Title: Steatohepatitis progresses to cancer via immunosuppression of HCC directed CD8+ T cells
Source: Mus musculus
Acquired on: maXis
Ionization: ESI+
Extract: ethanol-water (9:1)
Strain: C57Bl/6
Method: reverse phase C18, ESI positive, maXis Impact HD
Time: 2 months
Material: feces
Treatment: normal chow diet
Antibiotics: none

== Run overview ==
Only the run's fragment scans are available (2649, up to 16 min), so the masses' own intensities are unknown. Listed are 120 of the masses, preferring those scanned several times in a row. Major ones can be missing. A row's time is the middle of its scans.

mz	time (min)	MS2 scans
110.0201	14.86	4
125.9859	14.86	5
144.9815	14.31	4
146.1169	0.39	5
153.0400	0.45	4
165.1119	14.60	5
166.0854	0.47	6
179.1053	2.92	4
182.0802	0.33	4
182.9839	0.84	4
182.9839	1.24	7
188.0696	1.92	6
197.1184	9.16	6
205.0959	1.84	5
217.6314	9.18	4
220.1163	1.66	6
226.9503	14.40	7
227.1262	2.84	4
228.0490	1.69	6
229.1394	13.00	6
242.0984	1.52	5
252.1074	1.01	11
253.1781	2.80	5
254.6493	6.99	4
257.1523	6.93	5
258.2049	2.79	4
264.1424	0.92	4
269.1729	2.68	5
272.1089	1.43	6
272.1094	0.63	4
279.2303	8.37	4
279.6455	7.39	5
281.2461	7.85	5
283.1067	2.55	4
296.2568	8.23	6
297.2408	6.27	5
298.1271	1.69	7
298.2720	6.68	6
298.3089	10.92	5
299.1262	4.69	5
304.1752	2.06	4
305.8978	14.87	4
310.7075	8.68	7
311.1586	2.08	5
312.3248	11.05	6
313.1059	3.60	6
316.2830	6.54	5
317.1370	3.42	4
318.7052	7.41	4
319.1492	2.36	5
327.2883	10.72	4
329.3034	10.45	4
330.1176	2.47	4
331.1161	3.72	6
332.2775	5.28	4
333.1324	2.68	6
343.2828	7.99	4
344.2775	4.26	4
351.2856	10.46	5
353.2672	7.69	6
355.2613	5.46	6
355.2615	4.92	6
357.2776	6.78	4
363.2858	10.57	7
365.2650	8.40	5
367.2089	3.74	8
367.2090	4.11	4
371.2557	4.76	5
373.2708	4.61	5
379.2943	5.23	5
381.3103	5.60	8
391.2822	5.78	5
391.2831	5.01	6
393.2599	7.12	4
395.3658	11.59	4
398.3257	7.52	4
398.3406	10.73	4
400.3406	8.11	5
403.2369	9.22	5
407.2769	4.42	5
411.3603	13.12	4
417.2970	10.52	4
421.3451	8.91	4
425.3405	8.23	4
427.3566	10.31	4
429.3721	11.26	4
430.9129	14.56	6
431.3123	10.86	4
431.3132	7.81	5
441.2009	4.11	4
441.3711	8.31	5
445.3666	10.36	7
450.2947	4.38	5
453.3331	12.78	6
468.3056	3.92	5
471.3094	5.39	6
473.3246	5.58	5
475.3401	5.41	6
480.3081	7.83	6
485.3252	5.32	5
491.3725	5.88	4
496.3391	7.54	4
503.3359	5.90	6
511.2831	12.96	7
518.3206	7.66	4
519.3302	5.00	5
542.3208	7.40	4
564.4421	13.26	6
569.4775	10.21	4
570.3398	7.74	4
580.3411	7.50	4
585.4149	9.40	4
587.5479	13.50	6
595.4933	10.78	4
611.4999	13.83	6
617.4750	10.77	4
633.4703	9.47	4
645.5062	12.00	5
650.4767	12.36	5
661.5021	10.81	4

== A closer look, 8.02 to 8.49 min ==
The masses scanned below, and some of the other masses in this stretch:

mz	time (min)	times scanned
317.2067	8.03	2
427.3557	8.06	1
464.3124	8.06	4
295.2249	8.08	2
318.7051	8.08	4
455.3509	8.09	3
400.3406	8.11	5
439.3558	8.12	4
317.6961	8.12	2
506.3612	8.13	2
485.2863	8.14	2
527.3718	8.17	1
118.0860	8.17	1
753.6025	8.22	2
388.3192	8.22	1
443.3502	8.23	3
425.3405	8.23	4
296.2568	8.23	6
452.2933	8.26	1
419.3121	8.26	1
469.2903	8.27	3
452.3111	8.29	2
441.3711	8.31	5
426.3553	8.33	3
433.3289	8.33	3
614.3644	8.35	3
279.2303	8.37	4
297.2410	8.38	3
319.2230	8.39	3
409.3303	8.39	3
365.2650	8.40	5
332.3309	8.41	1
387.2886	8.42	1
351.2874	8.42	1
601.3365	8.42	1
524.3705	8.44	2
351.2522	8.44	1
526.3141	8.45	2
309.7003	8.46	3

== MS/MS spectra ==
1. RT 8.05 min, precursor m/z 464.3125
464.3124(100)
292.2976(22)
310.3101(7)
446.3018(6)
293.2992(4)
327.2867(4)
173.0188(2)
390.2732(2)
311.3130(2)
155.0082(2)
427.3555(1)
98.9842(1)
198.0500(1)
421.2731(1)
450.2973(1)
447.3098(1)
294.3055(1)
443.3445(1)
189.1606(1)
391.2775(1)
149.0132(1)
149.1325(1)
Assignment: Ion C23H47NO6P+, likely [M+H]+ of C23H46NO6P; structure open.
Possible structures for C23H46NO6P [M+H]+ (probability): CCCCCC=CCC=CCCCCCCCCNCCOP(=O)(O)OCC(O)CO (in silico): 14% | none of these: 86%
Assigned peaks: 464.3124 = C23H47NO6P+ (precursor) | 450.2973 = C22H45NO6P+ | 446.3018 = C23H45NO5P+ | 421.2731 = C21H42O6P+ | 390.2732 = C20H41NO4P+ | 327.2867 = C20H39O3+ | 310.3101 = C20H40NO+ | 292.2976 = C20H38N+ | 198.0500 = C5H13NO5P+ | 173.0188 = C3H10O6P+ | 155.0082 = C3H8O5P+ | 98.9842 = H4O4P+

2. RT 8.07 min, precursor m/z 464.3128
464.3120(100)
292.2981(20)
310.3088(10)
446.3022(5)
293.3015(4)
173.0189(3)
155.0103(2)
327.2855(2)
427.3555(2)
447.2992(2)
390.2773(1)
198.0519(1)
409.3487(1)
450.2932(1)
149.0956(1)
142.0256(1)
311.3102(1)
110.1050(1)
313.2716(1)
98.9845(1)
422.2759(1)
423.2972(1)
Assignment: Ion C23H47NO6P+, likely [M+H]+ of C23H46NO6P; structure open. Likely class: Glycerophospholipids.
Possible structures for C23H46NO6P [M+H]+ (probability): CCCCCC=CCC=CCCCCCCCCNCCOP(=O)(O)OCC(O)CO (in silico): 14% | none of these: 86%
Assigned peaks: 464.3120 = C23H47NO6P+ (precursor) | 450.2932 = C22H45NO6P+ | 446.3022 = C23H45NO5P+ | 390.2773 = C20H41NO4P+ | 327.2855 = C20H39O3+ | 310.3088 = C20H40NO+ | 292.2981 = C20H38N+ | 198.0519 = C5H13NO5P+ | 173.0189 = C3H10O6P+ | 155.0103 = C3H8O5P+ | 149.0956 = C10H13O+ | 142.0256 = C2H9NO4P+

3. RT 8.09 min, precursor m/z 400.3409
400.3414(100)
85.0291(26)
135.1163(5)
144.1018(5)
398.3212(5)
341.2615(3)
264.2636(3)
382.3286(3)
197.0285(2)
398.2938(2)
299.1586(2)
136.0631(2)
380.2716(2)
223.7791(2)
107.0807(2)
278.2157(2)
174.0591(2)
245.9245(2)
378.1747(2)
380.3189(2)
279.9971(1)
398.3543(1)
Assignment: Ion formula C23H46NO4+; adduct and structure open.
Assigned peaks: 400.3414 = C23H46NO4+ (precursor) | 382.3286 = C23H44NO3+ | 144.1018 = C7H14NO2+ | 135.1163 = C10H15+ | 85.0291 = C4H5O2+

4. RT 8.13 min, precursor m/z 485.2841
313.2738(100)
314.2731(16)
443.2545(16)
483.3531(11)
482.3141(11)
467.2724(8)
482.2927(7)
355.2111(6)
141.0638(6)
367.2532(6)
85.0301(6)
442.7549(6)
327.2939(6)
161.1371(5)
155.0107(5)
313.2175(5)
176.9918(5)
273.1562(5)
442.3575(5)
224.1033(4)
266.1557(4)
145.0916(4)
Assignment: Probably LPG 16:0, C22H45O9P, as [M+H]+.
Assigned peaks: 467.2724 = C22H44O8P+ | 355.2111 = C19H31O6+ | 313.2738 = C19H37O3+

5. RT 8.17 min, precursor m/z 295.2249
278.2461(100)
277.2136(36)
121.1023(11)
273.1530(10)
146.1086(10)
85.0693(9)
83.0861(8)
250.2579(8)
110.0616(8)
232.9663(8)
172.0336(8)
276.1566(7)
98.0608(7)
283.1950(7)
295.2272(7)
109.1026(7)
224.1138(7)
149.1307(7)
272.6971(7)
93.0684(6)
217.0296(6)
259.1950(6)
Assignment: Ion formula probably C18H31O3+. Much of the strong signal is not assigned to this ion.

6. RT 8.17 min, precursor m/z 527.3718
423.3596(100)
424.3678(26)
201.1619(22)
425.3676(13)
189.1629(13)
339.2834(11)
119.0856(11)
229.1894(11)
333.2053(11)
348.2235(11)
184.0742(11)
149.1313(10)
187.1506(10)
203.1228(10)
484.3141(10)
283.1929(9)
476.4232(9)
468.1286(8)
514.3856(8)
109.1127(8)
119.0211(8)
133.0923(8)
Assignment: Ion formula probably C33H51O5+.
Assigned peaks: 423.3596 = C30H47O+ | 333.2053 = C20H29O4+ | 201.1619 = C15H21+ | 189.1629 = C14H21+ | 149.1313 = C11H17+ | 119.0856 = C9H11+

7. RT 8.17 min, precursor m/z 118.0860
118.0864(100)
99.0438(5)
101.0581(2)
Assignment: Ion formula probably C5H12NO2+.

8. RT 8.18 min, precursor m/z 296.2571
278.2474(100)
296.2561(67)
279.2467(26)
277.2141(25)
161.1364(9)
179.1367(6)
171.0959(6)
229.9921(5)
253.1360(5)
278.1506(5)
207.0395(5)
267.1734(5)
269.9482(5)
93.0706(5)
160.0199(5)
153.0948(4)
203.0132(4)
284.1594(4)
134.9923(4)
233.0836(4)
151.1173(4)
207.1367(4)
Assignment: Ion formula C18H34NO2+; adduct and structure open.
Assigned peaks: 296.2561 = C18H34NO2+ (precursor) | 278.2474 = C18H32NO+ | 93.0706 = C7H9+

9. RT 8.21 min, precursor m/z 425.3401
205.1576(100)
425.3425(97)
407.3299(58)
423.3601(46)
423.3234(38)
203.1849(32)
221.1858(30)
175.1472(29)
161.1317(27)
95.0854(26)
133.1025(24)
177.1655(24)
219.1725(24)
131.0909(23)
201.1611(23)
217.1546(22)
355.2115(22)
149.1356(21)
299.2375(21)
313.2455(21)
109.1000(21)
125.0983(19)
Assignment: Ion formula probably C29H45O2+.

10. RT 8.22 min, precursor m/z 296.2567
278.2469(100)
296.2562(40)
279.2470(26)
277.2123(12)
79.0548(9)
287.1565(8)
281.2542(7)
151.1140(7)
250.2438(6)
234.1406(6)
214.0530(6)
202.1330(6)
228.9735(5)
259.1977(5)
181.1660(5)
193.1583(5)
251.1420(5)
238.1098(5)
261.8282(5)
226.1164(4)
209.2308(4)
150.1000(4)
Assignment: Ion formula C18H34NO2+; adduct and structure open.
Assigned peaks: 296.2562 = C18H34NO2+ (precursor) | 278.2469 = C18H32NO+ | 193.1583 = C13H21O+ | 79.0548 = C6H7+

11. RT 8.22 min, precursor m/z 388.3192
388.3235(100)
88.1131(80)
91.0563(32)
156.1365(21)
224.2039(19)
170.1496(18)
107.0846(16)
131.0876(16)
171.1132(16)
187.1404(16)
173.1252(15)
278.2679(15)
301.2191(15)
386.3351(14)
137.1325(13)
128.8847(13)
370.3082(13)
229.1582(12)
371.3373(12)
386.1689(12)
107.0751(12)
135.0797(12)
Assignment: Precursor loses H2O to 370.3082. By mass alone: 137.1325 C10H17+, 88.1131 C5H14N+.

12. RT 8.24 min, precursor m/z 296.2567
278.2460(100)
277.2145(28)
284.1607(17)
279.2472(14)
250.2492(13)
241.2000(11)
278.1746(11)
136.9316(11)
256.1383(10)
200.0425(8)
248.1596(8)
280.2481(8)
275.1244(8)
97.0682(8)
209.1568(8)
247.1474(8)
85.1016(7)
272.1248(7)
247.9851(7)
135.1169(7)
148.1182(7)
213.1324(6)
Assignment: Ion formula C18H34NO2+; adduct and structure open.
Assigned peaks: 278.2460 = C18H32NO+ | 250.2492 = C17H32N+ | 135.1169 = C10H15+ | 85.1016 = C6H13+

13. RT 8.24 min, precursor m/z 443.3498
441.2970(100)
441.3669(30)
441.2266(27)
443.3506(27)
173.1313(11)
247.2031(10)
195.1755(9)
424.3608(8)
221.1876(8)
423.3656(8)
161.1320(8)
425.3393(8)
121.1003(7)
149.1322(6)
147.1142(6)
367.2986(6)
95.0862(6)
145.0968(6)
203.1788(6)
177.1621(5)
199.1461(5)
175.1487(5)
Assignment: Ion formula probably C29H47O3+. A better scan would help confirm this. Much of the strong signal is not assigned to this ion.

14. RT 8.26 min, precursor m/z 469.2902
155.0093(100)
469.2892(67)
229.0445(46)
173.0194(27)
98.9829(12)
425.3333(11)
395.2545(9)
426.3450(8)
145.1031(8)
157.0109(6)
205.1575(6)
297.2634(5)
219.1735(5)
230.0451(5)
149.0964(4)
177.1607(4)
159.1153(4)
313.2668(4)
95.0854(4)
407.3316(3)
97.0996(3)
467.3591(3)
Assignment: Tentatively the lipid LPG O-16:1 (C22H45O8P, [M+H]+).
Assigned peaks: 469.2892 = C22H46O8P+ (precursor) | 395.2545 = C19H40O6P+ | 229.0445 = C6H14O7P+ | 219.1735 = C15H23O+ | 205.1575 = C14H21O+ | 173.0194 = C3H10O6P+ | 155.0093 = C3H8O5P+ | 149.0964 = C10H13O+ | 98.9829 = H4O4P+

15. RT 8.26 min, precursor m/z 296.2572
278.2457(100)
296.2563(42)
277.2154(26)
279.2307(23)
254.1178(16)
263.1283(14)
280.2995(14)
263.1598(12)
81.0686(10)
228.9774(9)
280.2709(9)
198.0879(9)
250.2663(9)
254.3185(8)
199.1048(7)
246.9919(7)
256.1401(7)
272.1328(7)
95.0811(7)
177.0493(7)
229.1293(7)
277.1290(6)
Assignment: Ion formula C18H34NO2+; adduct and structure open.
Assigned peaks: 296.2563 = C18H34NO2+ (precursor) | 279.2307 = C18H31O2+ | 278.2457 = C18H32NO+ | 81.0686 = C6H9+

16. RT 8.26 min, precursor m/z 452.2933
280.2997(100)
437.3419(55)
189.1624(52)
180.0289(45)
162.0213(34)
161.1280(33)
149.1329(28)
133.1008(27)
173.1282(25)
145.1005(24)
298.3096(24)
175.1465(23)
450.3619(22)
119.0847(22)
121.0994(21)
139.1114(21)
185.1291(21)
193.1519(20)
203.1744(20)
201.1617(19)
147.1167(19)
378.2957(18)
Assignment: Precursor loses C2H2O3 to 378.2957. By mass alone: 149.1329 C11H17+, 147.1167 C11H15+, 145.1005 C11H13+, 133.1008 C10H13+.

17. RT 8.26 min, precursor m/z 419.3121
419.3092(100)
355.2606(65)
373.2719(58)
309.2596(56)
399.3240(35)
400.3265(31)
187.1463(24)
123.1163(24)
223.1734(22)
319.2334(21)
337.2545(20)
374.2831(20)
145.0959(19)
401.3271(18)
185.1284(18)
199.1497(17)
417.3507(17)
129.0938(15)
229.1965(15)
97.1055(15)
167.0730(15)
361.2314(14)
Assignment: Ion formula probably C26H43O4+.

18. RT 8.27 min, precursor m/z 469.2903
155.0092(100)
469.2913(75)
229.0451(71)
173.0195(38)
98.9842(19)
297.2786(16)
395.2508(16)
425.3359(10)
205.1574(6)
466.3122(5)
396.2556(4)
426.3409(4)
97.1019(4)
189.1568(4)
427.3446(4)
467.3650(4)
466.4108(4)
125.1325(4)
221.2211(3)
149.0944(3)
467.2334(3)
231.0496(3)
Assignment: [M+H]+ of LPG O-16:1, C22H45O8P.
Assigned peaks: 469.2913 = C22H46O8P+ (precursor) | 395.2508 = C19H40O6P+ | 297.2786 = C19H37O2+ | 229.0451 = C6H14O7P+ | 205.1574 = C14H21O+ | 173.0195 = C3H10O6P+ | 155.0092 = C3H8O5P+ | 98.9842 = H4O4P+ | 97.1019 = C7H13+

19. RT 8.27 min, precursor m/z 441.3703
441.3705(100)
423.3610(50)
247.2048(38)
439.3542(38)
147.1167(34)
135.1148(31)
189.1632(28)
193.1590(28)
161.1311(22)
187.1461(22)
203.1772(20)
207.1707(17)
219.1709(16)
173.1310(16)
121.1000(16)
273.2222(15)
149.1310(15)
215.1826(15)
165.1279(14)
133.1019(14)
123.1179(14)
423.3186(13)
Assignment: Ion formula C30H49O2+; adduct and structure open.
Assigned peaks: 441.3705 = C30H49O2+ (precursor) | 423.3610 = C30H47O+ | 273.2222 = C19H29O+ | 247.2048 = C17H27O+ | 203.1772 = C15H23+ | 193.1590 = C13H21O+ | 189.1632 = C14H21+ | 187.1461 = C14H19+ | 173.1310 = C13H17+ | 165.1279 = C11H17O+ | 161.1311 = C12H17+ | 149.1310 = C11H17+ | 147.1167 = C11H15+ | 135.1148 = C10H15+ | 133.1019 = C10H13+ | 121.1000 = C9H13+

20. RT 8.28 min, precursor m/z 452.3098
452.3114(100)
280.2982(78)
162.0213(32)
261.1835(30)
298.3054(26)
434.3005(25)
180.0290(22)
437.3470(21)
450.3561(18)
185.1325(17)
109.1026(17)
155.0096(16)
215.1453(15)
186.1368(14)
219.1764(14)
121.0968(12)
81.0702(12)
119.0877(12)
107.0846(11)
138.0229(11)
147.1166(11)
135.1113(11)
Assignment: Ion formula probably C22H47NO6P+. A better scan would help confirm this.

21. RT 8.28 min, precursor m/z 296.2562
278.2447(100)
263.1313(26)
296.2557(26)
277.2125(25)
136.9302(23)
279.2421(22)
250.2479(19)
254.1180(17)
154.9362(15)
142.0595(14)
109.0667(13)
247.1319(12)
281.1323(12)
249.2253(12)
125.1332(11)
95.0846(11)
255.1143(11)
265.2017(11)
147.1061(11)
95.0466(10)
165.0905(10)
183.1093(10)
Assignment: Ion formula probably C18H34NO2+. Much of the strong signal is not assigned to this ion.

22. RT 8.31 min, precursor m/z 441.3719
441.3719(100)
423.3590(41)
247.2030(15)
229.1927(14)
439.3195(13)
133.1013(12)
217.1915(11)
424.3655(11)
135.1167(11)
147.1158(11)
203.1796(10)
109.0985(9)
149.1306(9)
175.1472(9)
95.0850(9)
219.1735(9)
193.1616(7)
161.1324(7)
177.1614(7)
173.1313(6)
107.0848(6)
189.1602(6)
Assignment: Ion formula C30H49O2+; adduct and structure open. Likely class: Prenol lipids.
Assigned peaks: 441.3719 = C30H49O2+ (precursor) | 423.3590 = C30H47O+ | 247.2030 = C17H27O+ | 229.1927 = C17H25+ | 219.1735 = C15H23O+ | 203.1796 = C15H23+ | 177.1614 = C13H21+ | 175.1472 = C13H19+ | 173.1313 = C13H17+ | 161.1324 = C12H17+ | 149.1306 = C11H17+ | 147.1158 = C11H15+ | 135.1167 = C10H15+ | 133.1013 = C10H13+ | 107.0848 = C8H11+ | 95.0850 = C7H11+

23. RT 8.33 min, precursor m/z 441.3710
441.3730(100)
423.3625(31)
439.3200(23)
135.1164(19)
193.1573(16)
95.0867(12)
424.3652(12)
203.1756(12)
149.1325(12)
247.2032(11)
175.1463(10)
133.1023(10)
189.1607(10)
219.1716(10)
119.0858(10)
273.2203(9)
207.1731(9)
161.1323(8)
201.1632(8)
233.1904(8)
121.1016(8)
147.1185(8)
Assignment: Ion formula C30H49O2+; adduct and structure open.
Assigned peaks: 441.3730 = C30H49O2+ (precursor) | 423.3625 = C30H47O+ | 273.2203 = C19H29O+ | 247.2032 = C17H27O+ | 233.1904 = C16H25O+ | 219.1716 = C15H23O+ | 207.1731 = C14H23O+ | 201.1632 = C15H21+ | 193.1573 = C13H21O+ | 175.1463 = C13H19+ | 161.1323 = C12H17+ | 149.1325 = C11H17+ | 135.1164 = C10H15+ | 121.1016 = C9H13+ | 119.0858 = C9H11+

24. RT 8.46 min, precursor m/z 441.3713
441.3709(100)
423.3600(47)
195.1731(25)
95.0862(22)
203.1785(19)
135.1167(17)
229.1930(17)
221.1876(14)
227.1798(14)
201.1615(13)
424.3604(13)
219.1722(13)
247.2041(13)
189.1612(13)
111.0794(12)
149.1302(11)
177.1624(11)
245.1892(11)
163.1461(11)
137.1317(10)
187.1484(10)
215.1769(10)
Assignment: Ion formula C30H49O2+; adduct and structure open.
Assigned peaks: 441.3709 = C30H49O2+ (precursor) | 423.3600 = C30H47O+ | 247.2041 = C17H27O+ | 245.1892 = C17H25O+ | 229.1930 = C17H25+ | 227.1798 = C17H23+ | 221.1876 = C15H25O+ | 219.1722 = C15H23O+ | 215.1769 = C16H23+ | 203.1785 = C15H23+ | 201.1615 = C15H21+ | 195.1731 = C13H23O+ | 189.1612 = C14H21+ | 187.1484 = C14H19+ | 177.1624 = C13H21+ | 163.1461 = C12H19+ | 149.1302 = C11H17+ | 137.1317 = C10H17+ | 135.1167 = C10H15+ | 111.0794 = C7H11O+ | 95.0862 = C7H11+

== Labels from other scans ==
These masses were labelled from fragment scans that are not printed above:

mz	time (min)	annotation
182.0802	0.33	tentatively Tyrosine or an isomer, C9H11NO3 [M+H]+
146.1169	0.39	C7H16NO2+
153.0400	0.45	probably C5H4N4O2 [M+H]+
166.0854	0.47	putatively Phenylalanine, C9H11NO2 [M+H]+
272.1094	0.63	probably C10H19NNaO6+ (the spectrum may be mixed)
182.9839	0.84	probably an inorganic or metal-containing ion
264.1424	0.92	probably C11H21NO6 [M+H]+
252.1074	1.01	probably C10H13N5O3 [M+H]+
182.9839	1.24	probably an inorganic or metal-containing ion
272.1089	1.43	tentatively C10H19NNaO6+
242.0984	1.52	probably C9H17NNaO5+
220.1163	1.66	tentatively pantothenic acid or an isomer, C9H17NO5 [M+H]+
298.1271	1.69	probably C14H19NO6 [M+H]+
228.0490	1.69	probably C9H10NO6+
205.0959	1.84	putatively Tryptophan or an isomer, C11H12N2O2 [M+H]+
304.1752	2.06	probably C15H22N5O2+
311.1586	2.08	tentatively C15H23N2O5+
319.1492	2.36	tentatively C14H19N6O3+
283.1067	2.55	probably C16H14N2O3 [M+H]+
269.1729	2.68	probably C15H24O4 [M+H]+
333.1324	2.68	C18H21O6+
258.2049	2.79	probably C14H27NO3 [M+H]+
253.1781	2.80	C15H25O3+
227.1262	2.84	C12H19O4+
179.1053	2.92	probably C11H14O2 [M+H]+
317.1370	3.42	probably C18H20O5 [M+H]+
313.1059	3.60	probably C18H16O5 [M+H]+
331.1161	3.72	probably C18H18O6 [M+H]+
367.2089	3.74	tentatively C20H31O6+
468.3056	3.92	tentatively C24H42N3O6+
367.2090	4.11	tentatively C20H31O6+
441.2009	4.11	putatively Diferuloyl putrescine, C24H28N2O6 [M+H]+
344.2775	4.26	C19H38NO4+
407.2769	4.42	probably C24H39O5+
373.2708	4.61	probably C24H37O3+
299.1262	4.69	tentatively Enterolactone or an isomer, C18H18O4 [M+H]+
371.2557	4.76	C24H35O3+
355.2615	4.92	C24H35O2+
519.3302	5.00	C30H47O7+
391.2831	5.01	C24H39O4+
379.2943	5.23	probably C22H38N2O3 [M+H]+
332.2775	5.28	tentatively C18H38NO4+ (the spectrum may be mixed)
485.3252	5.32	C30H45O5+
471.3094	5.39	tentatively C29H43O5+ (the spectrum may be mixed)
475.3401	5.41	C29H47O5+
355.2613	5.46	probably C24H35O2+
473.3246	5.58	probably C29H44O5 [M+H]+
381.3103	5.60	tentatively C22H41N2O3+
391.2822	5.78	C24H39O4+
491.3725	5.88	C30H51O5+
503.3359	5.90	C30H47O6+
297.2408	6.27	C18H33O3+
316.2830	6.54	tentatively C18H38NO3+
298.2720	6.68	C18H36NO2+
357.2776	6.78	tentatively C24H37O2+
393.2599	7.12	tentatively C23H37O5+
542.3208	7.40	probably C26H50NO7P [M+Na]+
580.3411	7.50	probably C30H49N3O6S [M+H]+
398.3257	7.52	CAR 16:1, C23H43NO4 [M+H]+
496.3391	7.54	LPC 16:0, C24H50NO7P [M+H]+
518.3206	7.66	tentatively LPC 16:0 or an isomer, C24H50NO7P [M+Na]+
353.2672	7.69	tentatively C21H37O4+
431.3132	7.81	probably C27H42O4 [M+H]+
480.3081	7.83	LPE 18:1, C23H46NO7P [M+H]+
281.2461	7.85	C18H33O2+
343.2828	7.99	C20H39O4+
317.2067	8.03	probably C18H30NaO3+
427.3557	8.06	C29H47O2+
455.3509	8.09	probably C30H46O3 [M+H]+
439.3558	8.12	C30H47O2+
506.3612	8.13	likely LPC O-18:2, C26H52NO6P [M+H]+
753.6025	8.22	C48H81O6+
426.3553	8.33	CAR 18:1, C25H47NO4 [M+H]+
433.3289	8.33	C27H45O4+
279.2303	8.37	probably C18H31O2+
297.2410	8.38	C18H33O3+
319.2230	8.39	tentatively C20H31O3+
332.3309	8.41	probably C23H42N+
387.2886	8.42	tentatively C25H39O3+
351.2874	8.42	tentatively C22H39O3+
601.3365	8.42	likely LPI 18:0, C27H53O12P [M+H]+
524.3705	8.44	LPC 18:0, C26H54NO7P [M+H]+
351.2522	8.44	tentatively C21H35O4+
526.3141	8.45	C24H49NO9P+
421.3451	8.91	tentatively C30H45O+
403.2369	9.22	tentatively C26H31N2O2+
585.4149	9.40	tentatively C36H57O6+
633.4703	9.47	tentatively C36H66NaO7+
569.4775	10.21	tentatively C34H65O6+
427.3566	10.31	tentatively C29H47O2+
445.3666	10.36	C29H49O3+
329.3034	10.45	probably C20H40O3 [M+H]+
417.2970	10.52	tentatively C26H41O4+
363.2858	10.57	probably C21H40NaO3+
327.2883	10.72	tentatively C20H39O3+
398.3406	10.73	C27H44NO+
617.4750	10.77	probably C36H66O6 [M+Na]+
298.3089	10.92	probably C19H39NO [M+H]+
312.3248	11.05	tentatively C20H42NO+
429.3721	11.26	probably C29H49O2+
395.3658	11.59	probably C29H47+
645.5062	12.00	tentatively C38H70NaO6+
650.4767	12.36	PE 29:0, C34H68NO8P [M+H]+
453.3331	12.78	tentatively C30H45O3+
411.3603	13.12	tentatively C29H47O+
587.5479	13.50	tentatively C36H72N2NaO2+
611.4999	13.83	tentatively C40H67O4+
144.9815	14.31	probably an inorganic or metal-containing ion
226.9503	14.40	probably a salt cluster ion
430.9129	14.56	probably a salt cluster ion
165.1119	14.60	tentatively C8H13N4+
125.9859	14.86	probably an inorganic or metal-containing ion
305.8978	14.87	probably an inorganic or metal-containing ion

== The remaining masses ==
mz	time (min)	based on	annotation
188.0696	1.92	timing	probably [M+H-NH3]+ of the molecule that gives 205.0959 (putatively Tryptophan or an isomer)
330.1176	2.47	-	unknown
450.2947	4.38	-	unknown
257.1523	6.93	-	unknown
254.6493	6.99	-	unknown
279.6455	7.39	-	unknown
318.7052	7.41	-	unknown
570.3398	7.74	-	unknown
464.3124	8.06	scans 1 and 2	probably C23H46NO6P [M+H]+
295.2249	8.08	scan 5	tentatively C18H31O3+ (the spectrum may be mixed)
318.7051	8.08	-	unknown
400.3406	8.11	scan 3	C23H46NO4+
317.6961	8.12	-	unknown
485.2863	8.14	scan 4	likely LPG 16:0, C22H45O9P [M+H]+
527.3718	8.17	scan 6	tentatively C33H51O5+
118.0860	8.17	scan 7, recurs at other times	tentatively C5H12NO2+ (perhaps background, or a peak's tail)
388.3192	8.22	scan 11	unknown
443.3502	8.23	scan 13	tentatively C29H47O3+ (the spectrum may be mixed)
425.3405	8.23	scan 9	tentatively C29H45O2+
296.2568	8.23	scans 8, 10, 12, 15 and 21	C18H34NO2+
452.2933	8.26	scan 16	unknown
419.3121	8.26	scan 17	tentatively C26H43O4+
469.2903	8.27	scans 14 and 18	LPG O-16:1, C22H45O8P [M+H]+
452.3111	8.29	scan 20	tentatively C22H47NO6P+
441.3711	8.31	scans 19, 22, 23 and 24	C30H49O2+
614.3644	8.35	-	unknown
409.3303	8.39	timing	probably [M+H-NH3]+ of the molecule that gives 426.3553 (CAR 18:1)
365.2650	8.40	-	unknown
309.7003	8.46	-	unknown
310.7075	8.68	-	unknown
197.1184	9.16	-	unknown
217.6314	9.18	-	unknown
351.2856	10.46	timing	probably [M+Na]+ of the molecule that gives 329.3034 (C20H40O3)
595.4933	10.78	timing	probably [M+H]+ of the molecule that gives 617.4750 (C36H66O6)
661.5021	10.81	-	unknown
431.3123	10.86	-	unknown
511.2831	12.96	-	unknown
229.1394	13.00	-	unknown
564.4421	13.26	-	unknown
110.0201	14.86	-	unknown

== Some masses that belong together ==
- At 1.84 min, 2 masses probably come from one molecule, putatively Tryptophan or an isomer (C11H12N2O2): 205.0959 [M+H]+ and 188.0696 [M+H-NH3]+.
- At 8.33 min, 2 masses probably come from one molecule, CAR 18:1 (C25H47NO4): 426.3553 [M+H]+ and 409.3303 [M+H-NH3]+.
- At 10.45 min, 2 masses probably come from one molecule, C20H40O3: 329.3034 [M+H]+ and 351.2856 [M+Na]+.
- At 10.77 min, 2 masses probably come from one molecule, C36H66O6: 617.4750 [M+Na]+ and 595.4933 [M+H]+.